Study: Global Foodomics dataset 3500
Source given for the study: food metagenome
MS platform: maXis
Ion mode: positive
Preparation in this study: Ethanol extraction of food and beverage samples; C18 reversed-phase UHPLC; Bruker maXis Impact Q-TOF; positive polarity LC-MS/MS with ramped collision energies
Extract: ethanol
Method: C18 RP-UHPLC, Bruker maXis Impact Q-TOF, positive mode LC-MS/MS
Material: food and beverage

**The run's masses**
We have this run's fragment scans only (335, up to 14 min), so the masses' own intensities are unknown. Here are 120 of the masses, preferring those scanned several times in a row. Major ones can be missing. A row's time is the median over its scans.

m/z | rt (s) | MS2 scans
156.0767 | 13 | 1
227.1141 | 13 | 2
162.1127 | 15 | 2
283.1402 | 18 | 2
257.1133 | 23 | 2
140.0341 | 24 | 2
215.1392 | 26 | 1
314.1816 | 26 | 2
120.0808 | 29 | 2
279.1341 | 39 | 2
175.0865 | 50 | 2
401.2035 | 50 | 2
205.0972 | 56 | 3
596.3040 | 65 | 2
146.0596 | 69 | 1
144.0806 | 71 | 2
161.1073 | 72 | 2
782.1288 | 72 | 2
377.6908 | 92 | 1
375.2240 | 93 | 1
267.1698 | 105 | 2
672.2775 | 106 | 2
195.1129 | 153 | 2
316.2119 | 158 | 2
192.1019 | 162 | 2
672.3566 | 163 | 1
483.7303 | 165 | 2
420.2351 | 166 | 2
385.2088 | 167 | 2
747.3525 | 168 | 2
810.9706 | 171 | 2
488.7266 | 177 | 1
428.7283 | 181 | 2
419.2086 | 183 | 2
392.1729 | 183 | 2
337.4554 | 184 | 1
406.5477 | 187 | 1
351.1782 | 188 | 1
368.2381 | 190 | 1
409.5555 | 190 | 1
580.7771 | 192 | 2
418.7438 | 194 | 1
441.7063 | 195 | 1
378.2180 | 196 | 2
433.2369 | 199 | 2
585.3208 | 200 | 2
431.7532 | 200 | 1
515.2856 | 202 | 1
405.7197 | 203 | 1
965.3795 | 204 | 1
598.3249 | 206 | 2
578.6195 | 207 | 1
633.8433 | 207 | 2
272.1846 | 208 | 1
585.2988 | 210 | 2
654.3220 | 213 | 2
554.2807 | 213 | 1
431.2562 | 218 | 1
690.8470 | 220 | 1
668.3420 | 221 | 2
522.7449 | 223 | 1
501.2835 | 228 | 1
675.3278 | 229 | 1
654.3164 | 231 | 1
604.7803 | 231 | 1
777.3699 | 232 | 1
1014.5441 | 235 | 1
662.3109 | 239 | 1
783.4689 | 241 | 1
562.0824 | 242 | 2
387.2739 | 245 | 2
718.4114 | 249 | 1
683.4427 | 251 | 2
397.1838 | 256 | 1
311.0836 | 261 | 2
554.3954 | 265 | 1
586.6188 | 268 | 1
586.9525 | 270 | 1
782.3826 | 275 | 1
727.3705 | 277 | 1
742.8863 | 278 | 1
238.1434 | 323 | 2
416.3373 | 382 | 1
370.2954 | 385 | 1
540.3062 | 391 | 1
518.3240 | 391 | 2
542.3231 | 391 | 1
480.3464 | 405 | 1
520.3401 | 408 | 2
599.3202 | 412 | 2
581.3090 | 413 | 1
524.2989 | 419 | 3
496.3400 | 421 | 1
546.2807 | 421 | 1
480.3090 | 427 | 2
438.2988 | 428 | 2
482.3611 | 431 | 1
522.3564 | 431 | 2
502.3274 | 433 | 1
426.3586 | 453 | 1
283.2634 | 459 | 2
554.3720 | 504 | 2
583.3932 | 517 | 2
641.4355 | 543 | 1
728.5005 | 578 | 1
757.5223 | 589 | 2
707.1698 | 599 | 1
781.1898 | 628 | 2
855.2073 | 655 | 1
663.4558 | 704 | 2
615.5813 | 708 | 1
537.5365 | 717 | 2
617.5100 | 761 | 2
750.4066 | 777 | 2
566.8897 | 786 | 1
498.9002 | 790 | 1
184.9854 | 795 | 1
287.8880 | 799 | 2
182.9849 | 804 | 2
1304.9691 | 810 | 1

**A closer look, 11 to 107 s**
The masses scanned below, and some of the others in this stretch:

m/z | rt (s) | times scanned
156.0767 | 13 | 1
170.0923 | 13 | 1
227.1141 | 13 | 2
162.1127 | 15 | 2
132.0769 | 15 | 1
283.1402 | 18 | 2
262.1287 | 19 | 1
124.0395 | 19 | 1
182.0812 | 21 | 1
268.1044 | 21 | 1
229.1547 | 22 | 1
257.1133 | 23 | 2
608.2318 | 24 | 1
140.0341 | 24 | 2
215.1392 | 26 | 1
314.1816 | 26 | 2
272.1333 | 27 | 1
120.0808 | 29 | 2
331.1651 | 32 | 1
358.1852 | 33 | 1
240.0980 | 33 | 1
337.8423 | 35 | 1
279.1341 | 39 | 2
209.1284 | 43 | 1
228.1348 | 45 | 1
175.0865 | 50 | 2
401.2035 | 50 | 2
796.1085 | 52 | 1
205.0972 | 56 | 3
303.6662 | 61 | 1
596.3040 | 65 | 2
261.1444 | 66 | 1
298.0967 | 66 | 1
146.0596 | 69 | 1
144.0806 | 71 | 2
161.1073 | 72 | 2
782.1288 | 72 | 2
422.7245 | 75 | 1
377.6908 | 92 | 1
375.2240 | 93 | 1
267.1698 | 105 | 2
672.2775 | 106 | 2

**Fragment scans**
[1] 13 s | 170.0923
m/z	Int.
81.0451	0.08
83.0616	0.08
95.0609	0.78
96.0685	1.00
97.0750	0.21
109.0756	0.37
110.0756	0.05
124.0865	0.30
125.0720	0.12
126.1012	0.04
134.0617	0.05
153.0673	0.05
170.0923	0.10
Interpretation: [M+H]+ of C7H11N3O2, probably 3-methylhistidine, Cn1cncc1CC(N)C(=O)O. Confidence 0.75.
Annotated peaks:
  81.0451 = C4H5N2+ (piece *c1cncn1C)
  95.0609 = C5H7N2+ (piece *Cc1cncn1C)
  109.0756 = C6H9N2+ (loss of CH3NO2)
  124.0865 = C6H10N3+ (loss of CH2O2)
  125.0720 = C6H9N2O+ (loss of CH3NO)
  170.0923 = C7H12N3O2+ (precursor)
Possible structures for C7H11N3O2 [M+H]+ (probability):
  3-methylhistidine, Cn1cncc1CC(N)C(=O)O 0.75
  1-Methyl-L-histidine, Cn1cnc(CC(N)C(=O)O)c1 0.05
  none of these 0.20

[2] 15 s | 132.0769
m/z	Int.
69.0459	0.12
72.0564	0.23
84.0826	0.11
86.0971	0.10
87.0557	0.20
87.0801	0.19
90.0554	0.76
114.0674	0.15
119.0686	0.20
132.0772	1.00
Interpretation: Neutral formula C4H9N3O2 ([M+H]+); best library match Creatine, SMILES CN(CC(=O)O)C(=N)N.
Annotated peaks:
  87.0557 = C3H7N2O+ (loss of CH3NO)
  90.0554 = C3H8NO2+ (loss of CH2N2)
  132.0772 = C4H10N3O2+ (precursor)

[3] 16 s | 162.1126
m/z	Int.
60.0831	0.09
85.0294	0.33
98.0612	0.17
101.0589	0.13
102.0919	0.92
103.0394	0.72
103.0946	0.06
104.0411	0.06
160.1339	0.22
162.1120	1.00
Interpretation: Composition C7H16NO3+; not identified further. Confidence 1.00. Class: Organonitrogen compounds.
Annotated peaks:
  85.0294 = C4H5O2+
  101.0589 = C5H9O2+ (loss of C2H7NO)
  102.0919 = C5H12NO+ (loss of C2H4O2)
  103.0394 = C4H7O3+ (loss of C3H9N)
  162.1120 = C7H16NO3+ (precursor)

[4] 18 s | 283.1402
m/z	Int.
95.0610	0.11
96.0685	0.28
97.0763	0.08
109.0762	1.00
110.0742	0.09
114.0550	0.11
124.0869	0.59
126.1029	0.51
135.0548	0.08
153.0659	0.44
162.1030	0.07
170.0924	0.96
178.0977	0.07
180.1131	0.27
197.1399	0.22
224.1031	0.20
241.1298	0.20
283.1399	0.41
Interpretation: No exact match. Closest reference: Anserine, Cn1cncc1CC(NC(=O)CCN)C(=O)O ([M+H]+ 241.1295), shifted by +42.0106 (+C2H2O). That gives C12H18N4O4 ([M+H]+). Treat the relationship as a lead only.
Annotated peaks:
  95.0610 = C5H7N2+
  97.0763 = C5H9N2+
  109.0762 = C6H9N2+
  114.0550 = C5H8NO2+
  124.0869 = C6H10N3+
  126.1029 = C6H12N3+
  135.0548 = C7H7N2O+
  153.0659 = C7H9N2O2+
  170.0924 = C7H12N3O2+
  178.0977 = C9H12N3O+
  180.1131 = C9H14N3O+
  197.1399 = C9H17N4O+ (loss of C3H2O3)
  224.1031 = C10H14N3O3+ (loss of C2H5NO)
  241.1298 = C10H17N4O3+ (loss of C2H2O)
  283.1399 = C12H19N4O4+ (precursor)

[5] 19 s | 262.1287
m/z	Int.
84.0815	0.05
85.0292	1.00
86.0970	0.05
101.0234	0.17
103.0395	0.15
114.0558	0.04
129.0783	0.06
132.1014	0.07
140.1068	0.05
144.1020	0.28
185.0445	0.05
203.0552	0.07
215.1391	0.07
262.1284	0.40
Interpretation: Lipid: CAR 4:1;O2 (C11H19NO6, [M+H]+).
Annotated peaks:
  84.0815 = C5H10N+
  85.0292 = C4H5O2+
  86.0970 = C5H12N+
  101.0234 = C4H5O3+
  103.0395 = C4H7O3+
  114.0558 = C5H8NO2+
  132.1014 = C6H14NO2+
  140.1068 = C8H14NO+
  144.1020 = C7H14NO2+
  185.0445 = C8H9O5+
  203.0552 = C8H11O6+ (loss of C3H9N)
  262.1284 = C11H20NO6+ (precursor)

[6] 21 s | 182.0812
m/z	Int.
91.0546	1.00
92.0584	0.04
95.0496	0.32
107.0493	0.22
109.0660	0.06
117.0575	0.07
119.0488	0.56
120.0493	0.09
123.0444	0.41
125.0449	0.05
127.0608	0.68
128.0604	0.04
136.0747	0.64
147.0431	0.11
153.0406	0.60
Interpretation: Composition C9H12NO3+; not identified further. Confidence 0.96.
Annotated peaks:
  91.0546 = C7H7+ (loss of C2H5NO3)
  95.0496 = C6H7O+ (loss of C3H5NO2)
  107.0493 = C7H7O+ (loss of C2H5NO2)
  119.0488 = C8H7O+ (loss of CH5NO2)
  123.0444 = C7H7O2+ (loss of C2H5NO)

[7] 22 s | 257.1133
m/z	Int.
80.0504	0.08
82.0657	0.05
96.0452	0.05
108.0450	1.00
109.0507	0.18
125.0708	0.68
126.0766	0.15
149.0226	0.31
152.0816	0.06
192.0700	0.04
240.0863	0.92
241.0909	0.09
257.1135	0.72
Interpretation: Tentatively 1-(beta-Ribofuranosyl)-1,4-dihydronicotinamide, NC(=O)C1=CN(C2OC(CO)C(O)C2O)C=CC1 (C11H16N2O5, [M+H]+). Confidence 0.56.
Annotated peaks:
  80.0504 = C5H6N+
  82.0657 = C5H8N+
  96.0452 = C5H6NO+
  108.0450 = C6H6NO+
  125.0708 = C6H9N2O+
  149.0226 = C8H5O3+
  240.0863 = C11H14NO5+ (loss of NH3)
  257.1135 = C11H17N2O5+ (precursor)
Possible structures for C11H16N2O5 [M+H]+ (probability):
  1-(beta-Ribofuranosyl)-1,4-dihydronicotinamide, NC(=O)C1=CN(C2OC(CO)C(O)C2O)C=CC1 0.56
  NC(=O)C1=CN(C2(O)COC(CO)C2O)C=CC1 0.03
  none of these 0.41

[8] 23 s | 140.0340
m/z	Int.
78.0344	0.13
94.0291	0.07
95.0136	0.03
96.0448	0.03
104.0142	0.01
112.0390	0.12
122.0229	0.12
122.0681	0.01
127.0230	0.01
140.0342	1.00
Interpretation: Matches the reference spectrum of 6-hydroxynicotinate. Formula C6H5NO3, ion [M+H]+, structure O=C(O)c1ccc(O)nc1.
Annotated peaks:
  78.0344 = C5H4N+ (loss of CH2O3)
  94.0291 = C5H4NO+ (loss of CH2O2)
  95.0136 = C5H3O2+ (loss of CH3NO)
  96.0448 = C5H6NO+ (loss of CO2)
  112.0390 = C5H6NO2+ (loss of CO)
  122.0229 = C6H4NO2+ (loss of H2O)
  140.0342 = C6H6NO3+ (precursor)

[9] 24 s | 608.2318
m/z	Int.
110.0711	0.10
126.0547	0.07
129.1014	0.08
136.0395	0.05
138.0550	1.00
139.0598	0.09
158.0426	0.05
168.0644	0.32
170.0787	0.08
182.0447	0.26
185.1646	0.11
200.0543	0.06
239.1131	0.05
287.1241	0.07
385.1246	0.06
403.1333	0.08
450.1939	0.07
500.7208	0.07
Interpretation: Composition C24H38N3O15+; not identified further. Confidence 0.97. Class: Organooxygen compounds.
Annotated peaks:
  110.0711 = C5H8N3+
  126.0547 = C6H8NO2+
  136.0395 = C7H6NO2+
  138.0550 = C7H8NO2+
  182.0447 = C8H8NO4+
  185.1646 = C10H21N2O+
  239.1131 = C9H19O7+
  287.1241 = C12H19N2O6+
  385.1246 = C16H21N2O9+
  450.1939 = C14H32N3O13+

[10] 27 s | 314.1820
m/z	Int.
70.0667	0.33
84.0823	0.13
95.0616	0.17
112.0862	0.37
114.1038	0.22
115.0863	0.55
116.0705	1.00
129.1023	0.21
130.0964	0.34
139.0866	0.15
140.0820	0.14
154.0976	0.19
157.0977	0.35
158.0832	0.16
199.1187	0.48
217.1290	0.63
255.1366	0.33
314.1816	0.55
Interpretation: Ion C13H24N5O4+, likely [M+H]+ of C13H23N5O4; structure open. Confidence 0.96.
Annotated peaks:
  112.0862 = C5H10N3+
  115.0863 = C5H11N2O+
  116.0705 = C5H10NO2+
  139.0866 = C7H11N2O+
  140.0820 = C6H10N3O+
  154.0976 = C7H12N3O+
  157.0977 = C7H13N2O2+
  158.0832 = C10H10N2+•
  199.1187 = C8H15N4O2+
  217.1290 = C8H17N4O3+ (loss of C5H7NO)
  314.1816 = C13H24N5O4+ (precursor)
Possible structures for C13H23N5O4 [M+H]+ (probability):
  CC(=O)NC(CCCNC(=N)N)C(=O)N1CCCC1C(=O)O (in silico) 0.21
  none of these 0.79

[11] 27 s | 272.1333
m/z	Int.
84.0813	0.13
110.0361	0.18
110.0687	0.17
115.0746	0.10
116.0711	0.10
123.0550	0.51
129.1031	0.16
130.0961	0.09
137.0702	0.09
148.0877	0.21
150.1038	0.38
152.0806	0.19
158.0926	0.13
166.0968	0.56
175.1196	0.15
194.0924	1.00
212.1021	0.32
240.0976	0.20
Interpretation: By mass alone: 116.0711 C5H10NO2+, 84.0813 C5H10N+.

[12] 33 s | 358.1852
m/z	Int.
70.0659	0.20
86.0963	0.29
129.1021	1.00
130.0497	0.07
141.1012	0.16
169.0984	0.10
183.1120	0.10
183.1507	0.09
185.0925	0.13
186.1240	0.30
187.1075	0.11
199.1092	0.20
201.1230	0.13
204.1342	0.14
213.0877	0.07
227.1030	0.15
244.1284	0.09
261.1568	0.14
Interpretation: By mass alone: 130.0497 C5H8NO3+, 86.0963 C5H12N+, 70.0659 C4H8N+. Possible markers: 86.0963 (leucine or isoleucine immonium), 70.0659 (proline immonium).

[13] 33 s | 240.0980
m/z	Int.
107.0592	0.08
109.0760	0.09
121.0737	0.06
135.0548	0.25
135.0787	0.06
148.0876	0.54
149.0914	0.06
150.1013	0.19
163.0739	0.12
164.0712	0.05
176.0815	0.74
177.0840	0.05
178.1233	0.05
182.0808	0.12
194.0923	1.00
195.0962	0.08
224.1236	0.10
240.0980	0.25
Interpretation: Ion C10H14N3O4+, likely [M+H]+ of C10H13N3O4; structure open. Confidence 0.94.
Annotated peaks:
  109.0760 = C6H9N2+
  135.0548 = C7H7N2O+
  148.0876 = C8H10N3+ (loss of C2H4O4)
  163.0739 = C8H9N3O+•
  164.0712 = C9H10NO2+ (loss of CH4N2O2)
  176.0815 = C9H10N3O+ (loss of CH2O2 + H2O)
  182.0808 = C9H12NO3+ (loss of CH2N2O)
  194.0923 = C9H12N3O2+ (loss of CH2O2)
  240.0980 = C10H14N3O4+ (precursor)

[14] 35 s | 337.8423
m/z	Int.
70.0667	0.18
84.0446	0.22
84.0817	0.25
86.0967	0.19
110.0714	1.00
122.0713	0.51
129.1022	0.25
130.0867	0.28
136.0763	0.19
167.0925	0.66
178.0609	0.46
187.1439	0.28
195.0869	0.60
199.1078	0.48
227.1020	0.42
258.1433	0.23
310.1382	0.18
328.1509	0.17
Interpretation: By mass alone: 136.0763 C8H10NO+, 130.0867 C6H12NO2+, 122.0713 C6H8N3+, 110.0714 C5H8N3+, 86.0967 C5H12N+, 84.0817 C5H10N+, 84.0446 C4H6NO+. Possible markers: 136.0763 (tyrosine immonium), 110.0714 (histidine immonium), 86.0967 (leucine or isoleucine immonium).

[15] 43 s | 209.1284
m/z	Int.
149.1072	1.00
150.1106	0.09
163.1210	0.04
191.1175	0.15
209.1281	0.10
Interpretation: Composition C11H17N2O2+; not identified further. Confidence 0.99.
Annotated peaks:
  149.1072 = C9H13N2+ (loss of C2H4O2)
  191.1175 = C11H15N2O+ (loss of H2O)
  209.1281 = C11H17N2O2+ (precursor)

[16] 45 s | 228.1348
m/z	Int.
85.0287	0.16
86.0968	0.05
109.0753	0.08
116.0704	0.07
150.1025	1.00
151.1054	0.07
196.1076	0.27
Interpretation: Ion C10H18N3O3+, likely [M+H]+ of C10H17N3O3; structure open. Confidence 0.80. Class: Carboxylic acids and derivatives. This scan alone may not settle the call.
Annotated peaks:
  85.0287 = C4H5O2+
  86.0968 = C5H12N+
  109.0753 = C6H9N2+
  116.0704 = C5H10NO2+
  150.1025 = C8H12N3+ (loss of C2H6O3)
  196.1076 = C9H14N3O2+ (loss of CH4O)
Possible structures for C10H17N3O3 [M+H]+ (probability):
  Cordycedipeptide A, CCC(C)C1NC(=O)C(CC(N)=O)NC1=O 0.31
  CC(C)CC1NC(=O)C(CC(N)=O)NC1=O 0.17
  none of these 0.52

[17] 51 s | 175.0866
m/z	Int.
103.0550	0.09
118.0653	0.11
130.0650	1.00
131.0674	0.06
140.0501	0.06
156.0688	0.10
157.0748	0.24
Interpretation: Composition C10H11N2O+; not identified further. Confidence 1.00.
Annotated peaks:
  103.0550 = C8H7+ (loss of C2H4N2O)
  118.0653 = C8H8N+ (loss of C2H3NO)
  130.0650 = C9H8N+ (loss of CH3NO)
  140.0501 = C10H6N+ (loss of H2O + NH3)
  156.0688 = C10H8N2+•

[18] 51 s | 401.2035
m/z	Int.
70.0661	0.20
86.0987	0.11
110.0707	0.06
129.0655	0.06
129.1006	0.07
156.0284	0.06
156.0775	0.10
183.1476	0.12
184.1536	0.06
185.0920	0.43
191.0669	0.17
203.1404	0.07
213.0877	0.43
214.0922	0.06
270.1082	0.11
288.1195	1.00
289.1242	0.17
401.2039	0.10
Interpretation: Ion C17H29N4O7+, likely [M+H]+ of C17H28N4O7; structure open. Confidence 0.98.
Annotated peaks:
  70.0661 = C4H8N+
  110.0707 = C5H8N3+
  129.0655 = C5H9N2O2+
  156.0775 = C6H10N3O2+
  185.0920 = C8H13N2O3+
  191.0669 = C6H11N2O5+
  203.1404 = C9H19N2O3+
  213.0877 = C9H13N2O4+
  270.1082 = C11H16N3O5+
  288.1195 = C11H18N3O6+
  401.2039 = C17H29N4O7+ (precursor)

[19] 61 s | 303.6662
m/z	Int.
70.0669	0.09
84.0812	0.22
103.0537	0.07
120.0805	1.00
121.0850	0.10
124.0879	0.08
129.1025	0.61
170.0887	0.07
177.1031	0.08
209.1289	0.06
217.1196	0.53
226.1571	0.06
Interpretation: By mass alone: 103.0537 C8H7+, 84.0812 C5H10N+. Possible markers: 84.0812 (lysine or pipecolate immonium).

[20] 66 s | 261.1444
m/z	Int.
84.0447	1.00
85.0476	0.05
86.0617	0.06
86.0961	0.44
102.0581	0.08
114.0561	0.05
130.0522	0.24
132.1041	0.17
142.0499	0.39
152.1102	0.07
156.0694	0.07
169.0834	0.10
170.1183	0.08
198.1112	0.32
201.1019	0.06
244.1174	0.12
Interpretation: gamma-Glutamylleucine, CC(C)CC(NC(=O)CCC(N)C(=O)O)C(=O)O or a close isomer (C11H20N2O5, [M+H]+). Confidence 0.91.
Annotated peaks:
  84.0447 = C4H6NO+
  86.0961 = C5H12N+
  130.0522 = C8H6N2+•
  142.0499 = C6H8NO3+
  170.1183 = C9H16NO2+ (loss of C2H5NO3)
  244.1174 = C11H18NO5+ (loss of NH3)
Possible structures for C11H20N2O5 [M+H]+ (probability):
  gamma-Glutamylleucine, CC(C)CC(NC(=O)CCC(N)C(=O)O)C(=O)O 0.48
  gamma-Glu-Ile, CCC(C)C(NC(=O)CCC(N)C(=O)O)C(=O)O 0.05
  CC(C)CC(NC(CCC(N)=O)C(=O)O)C(=O)O 0.04
  Glu-Leu, CC(C)CC(NC(=O)C(N)CCC(=O)O)C(=O)O 0.03
  none of these 0.40

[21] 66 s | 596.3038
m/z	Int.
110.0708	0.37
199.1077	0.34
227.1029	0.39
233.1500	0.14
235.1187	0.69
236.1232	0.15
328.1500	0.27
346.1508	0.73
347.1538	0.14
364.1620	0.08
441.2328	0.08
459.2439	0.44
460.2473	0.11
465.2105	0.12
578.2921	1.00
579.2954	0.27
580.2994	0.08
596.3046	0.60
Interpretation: Losses from the precursor: H2O to 578.2921. By mass alone: 110.0708 C5H8N3+. Possible markers: 110.0708 (histidine immonium). Ranked ion formulas (unconfirmed): C25H46N3O13+ 0.13.

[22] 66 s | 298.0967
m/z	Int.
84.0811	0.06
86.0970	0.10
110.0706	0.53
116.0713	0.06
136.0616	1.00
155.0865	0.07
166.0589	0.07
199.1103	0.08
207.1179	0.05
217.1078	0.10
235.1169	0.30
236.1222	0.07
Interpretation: Ion C11H16N5O3S+, likely [M+H]+ of C11H15N5O3S; structure open. Confidence 0.71.
Annotated peaks:
  84.0811 = C5H10N+
  86.0970 = C5H12N+
  110.0706 = C5H8N3+
  116.0713 = C5H10NO2+
  136.0616 = C5H6N5+
  217.1078 = C11H13N4O+ (loss of H3NO2S)
Possible structures for C11H15N5O3S [M+H]+ (probability):
  5'-methylthioadenosine, CSCC1OC(n2cnc3c(N)ncnc32)C(O)C1O 0.13
  CSC1C(O)C(CO)OC1n1cnc2c(N)ncnc21 0.05
  none of these 0.82

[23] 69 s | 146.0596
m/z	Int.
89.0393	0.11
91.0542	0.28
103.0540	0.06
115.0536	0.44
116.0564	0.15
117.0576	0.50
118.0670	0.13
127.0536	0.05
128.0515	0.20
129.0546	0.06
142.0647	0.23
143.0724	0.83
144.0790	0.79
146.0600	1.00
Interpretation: Composition C9H8NO+; not identified further.

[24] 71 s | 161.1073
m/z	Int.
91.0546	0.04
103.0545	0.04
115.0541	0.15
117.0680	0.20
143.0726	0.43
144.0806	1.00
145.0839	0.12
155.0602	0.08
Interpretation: [M+H]+ of C10H12N2, probably Tryptamine, NCCc1c[nH]c2ccccc12. Confidence 0.83.
Annotated peaks:
  91.0546 = C7H7+ (loss of C3H6N2)
  103.0545 = C8H7+ (loss of C2H6N2)
  115.0541 = C9H7+ (loss of CH6N2)
  143.0726 = C10H9N+•
  144.0806 = C10H10N+ (loss of NH3)
Possible structures for C10H12N2 [M+H]+ (probability):
  Tryptamine, NCCc1c[nH]c2ccccc12 0.83
  none of these 0.17

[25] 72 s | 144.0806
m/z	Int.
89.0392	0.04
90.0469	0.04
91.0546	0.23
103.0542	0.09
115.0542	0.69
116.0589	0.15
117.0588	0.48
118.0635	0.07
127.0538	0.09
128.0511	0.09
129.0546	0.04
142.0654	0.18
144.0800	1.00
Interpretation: Comes out with scan 24, and the two masses fit one molecule, C10H12N2, as [M+H]+ there and [M+H-NH3]+ here. So this ion is probably C10H10N+.
Annotated peaks:
  89.0392 = C7H5+ (loss of C3H5N)
  91.0546 = C7H7+ (loss of C3H3N)
  103.0542 = C8H7+ (loss of C2H3N)
  115.0542 = C9H7+ (loss of CH3N)
  127.0538 = C10H7+ (loss of NH3)
  144.0800 = C10H10N+ (precursor)

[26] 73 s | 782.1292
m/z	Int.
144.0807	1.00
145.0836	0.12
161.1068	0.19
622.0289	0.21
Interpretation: By mass alone: 161.1068 C10H13N2+, 144.0807 C10H10N+.

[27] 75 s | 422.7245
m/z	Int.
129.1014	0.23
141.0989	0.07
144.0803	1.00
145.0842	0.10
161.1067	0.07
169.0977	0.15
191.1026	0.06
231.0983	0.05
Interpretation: By mass alone: 161.1067 C10H13N2+, 144.0803 C10H10N+.

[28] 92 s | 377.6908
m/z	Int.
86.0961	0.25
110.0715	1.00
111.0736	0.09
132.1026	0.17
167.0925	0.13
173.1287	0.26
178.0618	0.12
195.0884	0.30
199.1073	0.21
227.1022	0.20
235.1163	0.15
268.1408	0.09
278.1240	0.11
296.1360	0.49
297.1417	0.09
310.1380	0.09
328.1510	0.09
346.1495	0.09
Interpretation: By mass alone: 132.1026 C6H14NO2+, 86.0961 C5H12N+. Possible markers: 86.0961 (leucine or isoleucine immonium).

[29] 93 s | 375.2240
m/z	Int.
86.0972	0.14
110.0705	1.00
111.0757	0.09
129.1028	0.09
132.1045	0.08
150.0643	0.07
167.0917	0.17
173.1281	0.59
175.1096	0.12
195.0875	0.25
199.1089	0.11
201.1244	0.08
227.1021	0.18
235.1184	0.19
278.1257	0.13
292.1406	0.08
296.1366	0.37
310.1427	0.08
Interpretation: Ion C16H31N4O6+, likely [M+H]+ of C16H30N4O6; structure open. Confidence 0.90.
Annotated peaks:
  86.0972 = C5H12N+
  110.0705 = C5H8N3+
  167.0917 = C6H15O5+
  173.1281 = C8H17N2O2+
  199.1089 = C9H15N2O3+
  201.1244 = C9H17N2O3+
  227.1021 = C10H15N2O4+
  235.1184 = C10H19O6+
  278.1257 = C14H18N2O4+•
  296.1366 = C14H20N2O5+•

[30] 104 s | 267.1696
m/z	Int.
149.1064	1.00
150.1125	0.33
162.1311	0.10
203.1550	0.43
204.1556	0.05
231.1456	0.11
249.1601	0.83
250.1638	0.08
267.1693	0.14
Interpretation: Best ion formula, uncertain: C12H24N2NaO3+. This ion alone may not settle the call.

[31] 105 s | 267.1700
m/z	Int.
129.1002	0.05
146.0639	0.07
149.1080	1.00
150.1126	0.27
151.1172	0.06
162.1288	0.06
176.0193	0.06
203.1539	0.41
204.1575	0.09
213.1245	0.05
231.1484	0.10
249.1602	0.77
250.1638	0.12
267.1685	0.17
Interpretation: Ion C14H23N2O3+; neutral C14H22N2O3, RDBE 5; structure open.
Annotated peaks:
  149.1080 = C9H13N2+
  162.1288 = C11H16N+
  203.1539 = C13H19N2+ (loss of CH2O2 + H2O)
  213.1245 = C10H17N2O3+ (loss of C4H6)
  231.1484 = C14H19N2O+ (loss of 2 H2O)
  249.1602 = C14H21N2O2+ (loss of H2O)
  267.1685 = C14H23N2O3+ (precursor)

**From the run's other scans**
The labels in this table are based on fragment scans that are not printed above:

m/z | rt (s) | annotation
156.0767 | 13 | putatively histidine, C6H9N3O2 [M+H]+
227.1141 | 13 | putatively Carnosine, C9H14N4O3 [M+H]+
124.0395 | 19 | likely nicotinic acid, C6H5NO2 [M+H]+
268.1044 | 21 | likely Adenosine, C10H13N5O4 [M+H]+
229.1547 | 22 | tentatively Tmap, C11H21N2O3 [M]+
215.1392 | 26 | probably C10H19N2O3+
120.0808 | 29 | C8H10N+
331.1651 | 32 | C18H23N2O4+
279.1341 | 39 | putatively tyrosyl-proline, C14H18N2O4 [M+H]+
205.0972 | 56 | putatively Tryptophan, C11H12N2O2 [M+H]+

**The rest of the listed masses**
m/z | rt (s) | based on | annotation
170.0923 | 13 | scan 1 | likely 3-methylhistidine, C7H11N3O2 [M+H]+
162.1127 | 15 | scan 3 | C7H16NO3+
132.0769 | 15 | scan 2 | putatively Creatine, C4H9N3O2 [M+H]+
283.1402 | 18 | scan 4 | probably C12H18N4O4 [M+H]+
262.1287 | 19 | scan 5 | CAR 4:1;O2, C11H19NO6 [M+H]+
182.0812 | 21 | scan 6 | C9H12NO3+
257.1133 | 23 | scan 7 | tentatively 1-(beta-Ribofuranosyl)-1,4-dihydronicotinamide, C11H16N2O5 [M+H]+
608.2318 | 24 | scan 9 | C24H38N3O15+
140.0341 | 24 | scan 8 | putatively 6-hydroxynicotinate, C6H5NO3 [M+H]+
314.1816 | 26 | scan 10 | probably C13H23N5O4 [M+H]+
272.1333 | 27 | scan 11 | unknown
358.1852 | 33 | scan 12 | unknown
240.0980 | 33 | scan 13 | probably C10H13N3O4 [M+H]+
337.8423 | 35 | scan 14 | unknown
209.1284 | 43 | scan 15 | C11H17N2O2+
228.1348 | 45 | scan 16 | probably C10H17N3O3 [M+H]+
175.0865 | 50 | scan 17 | C10H11N2O+
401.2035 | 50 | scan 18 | probably C17H28N4O7 [M+H]+
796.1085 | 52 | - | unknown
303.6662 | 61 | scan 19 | unknown
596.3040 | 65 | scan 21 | unknown
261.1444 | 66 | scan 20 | gamma-Glutamylleucine or an isomer, C11H20N2O5 [M+H]+
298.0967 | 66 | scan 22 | probably C11H15N5O3S [M+H]+
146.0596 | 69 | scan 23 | probably C9H8NO+
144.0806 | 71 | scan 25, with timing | probably [M+H-NH3]+ of the molecule that gives 161.1073 (likely Tryptamine)
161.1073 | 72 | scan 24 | likely Tryptamine, C10H12N2 [M+H]+
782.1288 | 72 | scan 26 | unknown
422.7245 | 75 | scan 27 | unknown
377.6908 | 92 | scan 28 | unknown
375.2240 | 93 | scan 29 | probably C16H30N4O6 [M+H]+
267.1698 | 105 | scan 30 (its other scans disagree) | tentatively C12H24N2NaO3+
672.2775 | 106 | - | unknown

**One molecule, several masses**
- At 72 s, 2 masses probably come from one molecule, likely Tryptamine (C10H12N2): 161.1073 [M+H]+ and 144.0806 [M+H-NH3]+.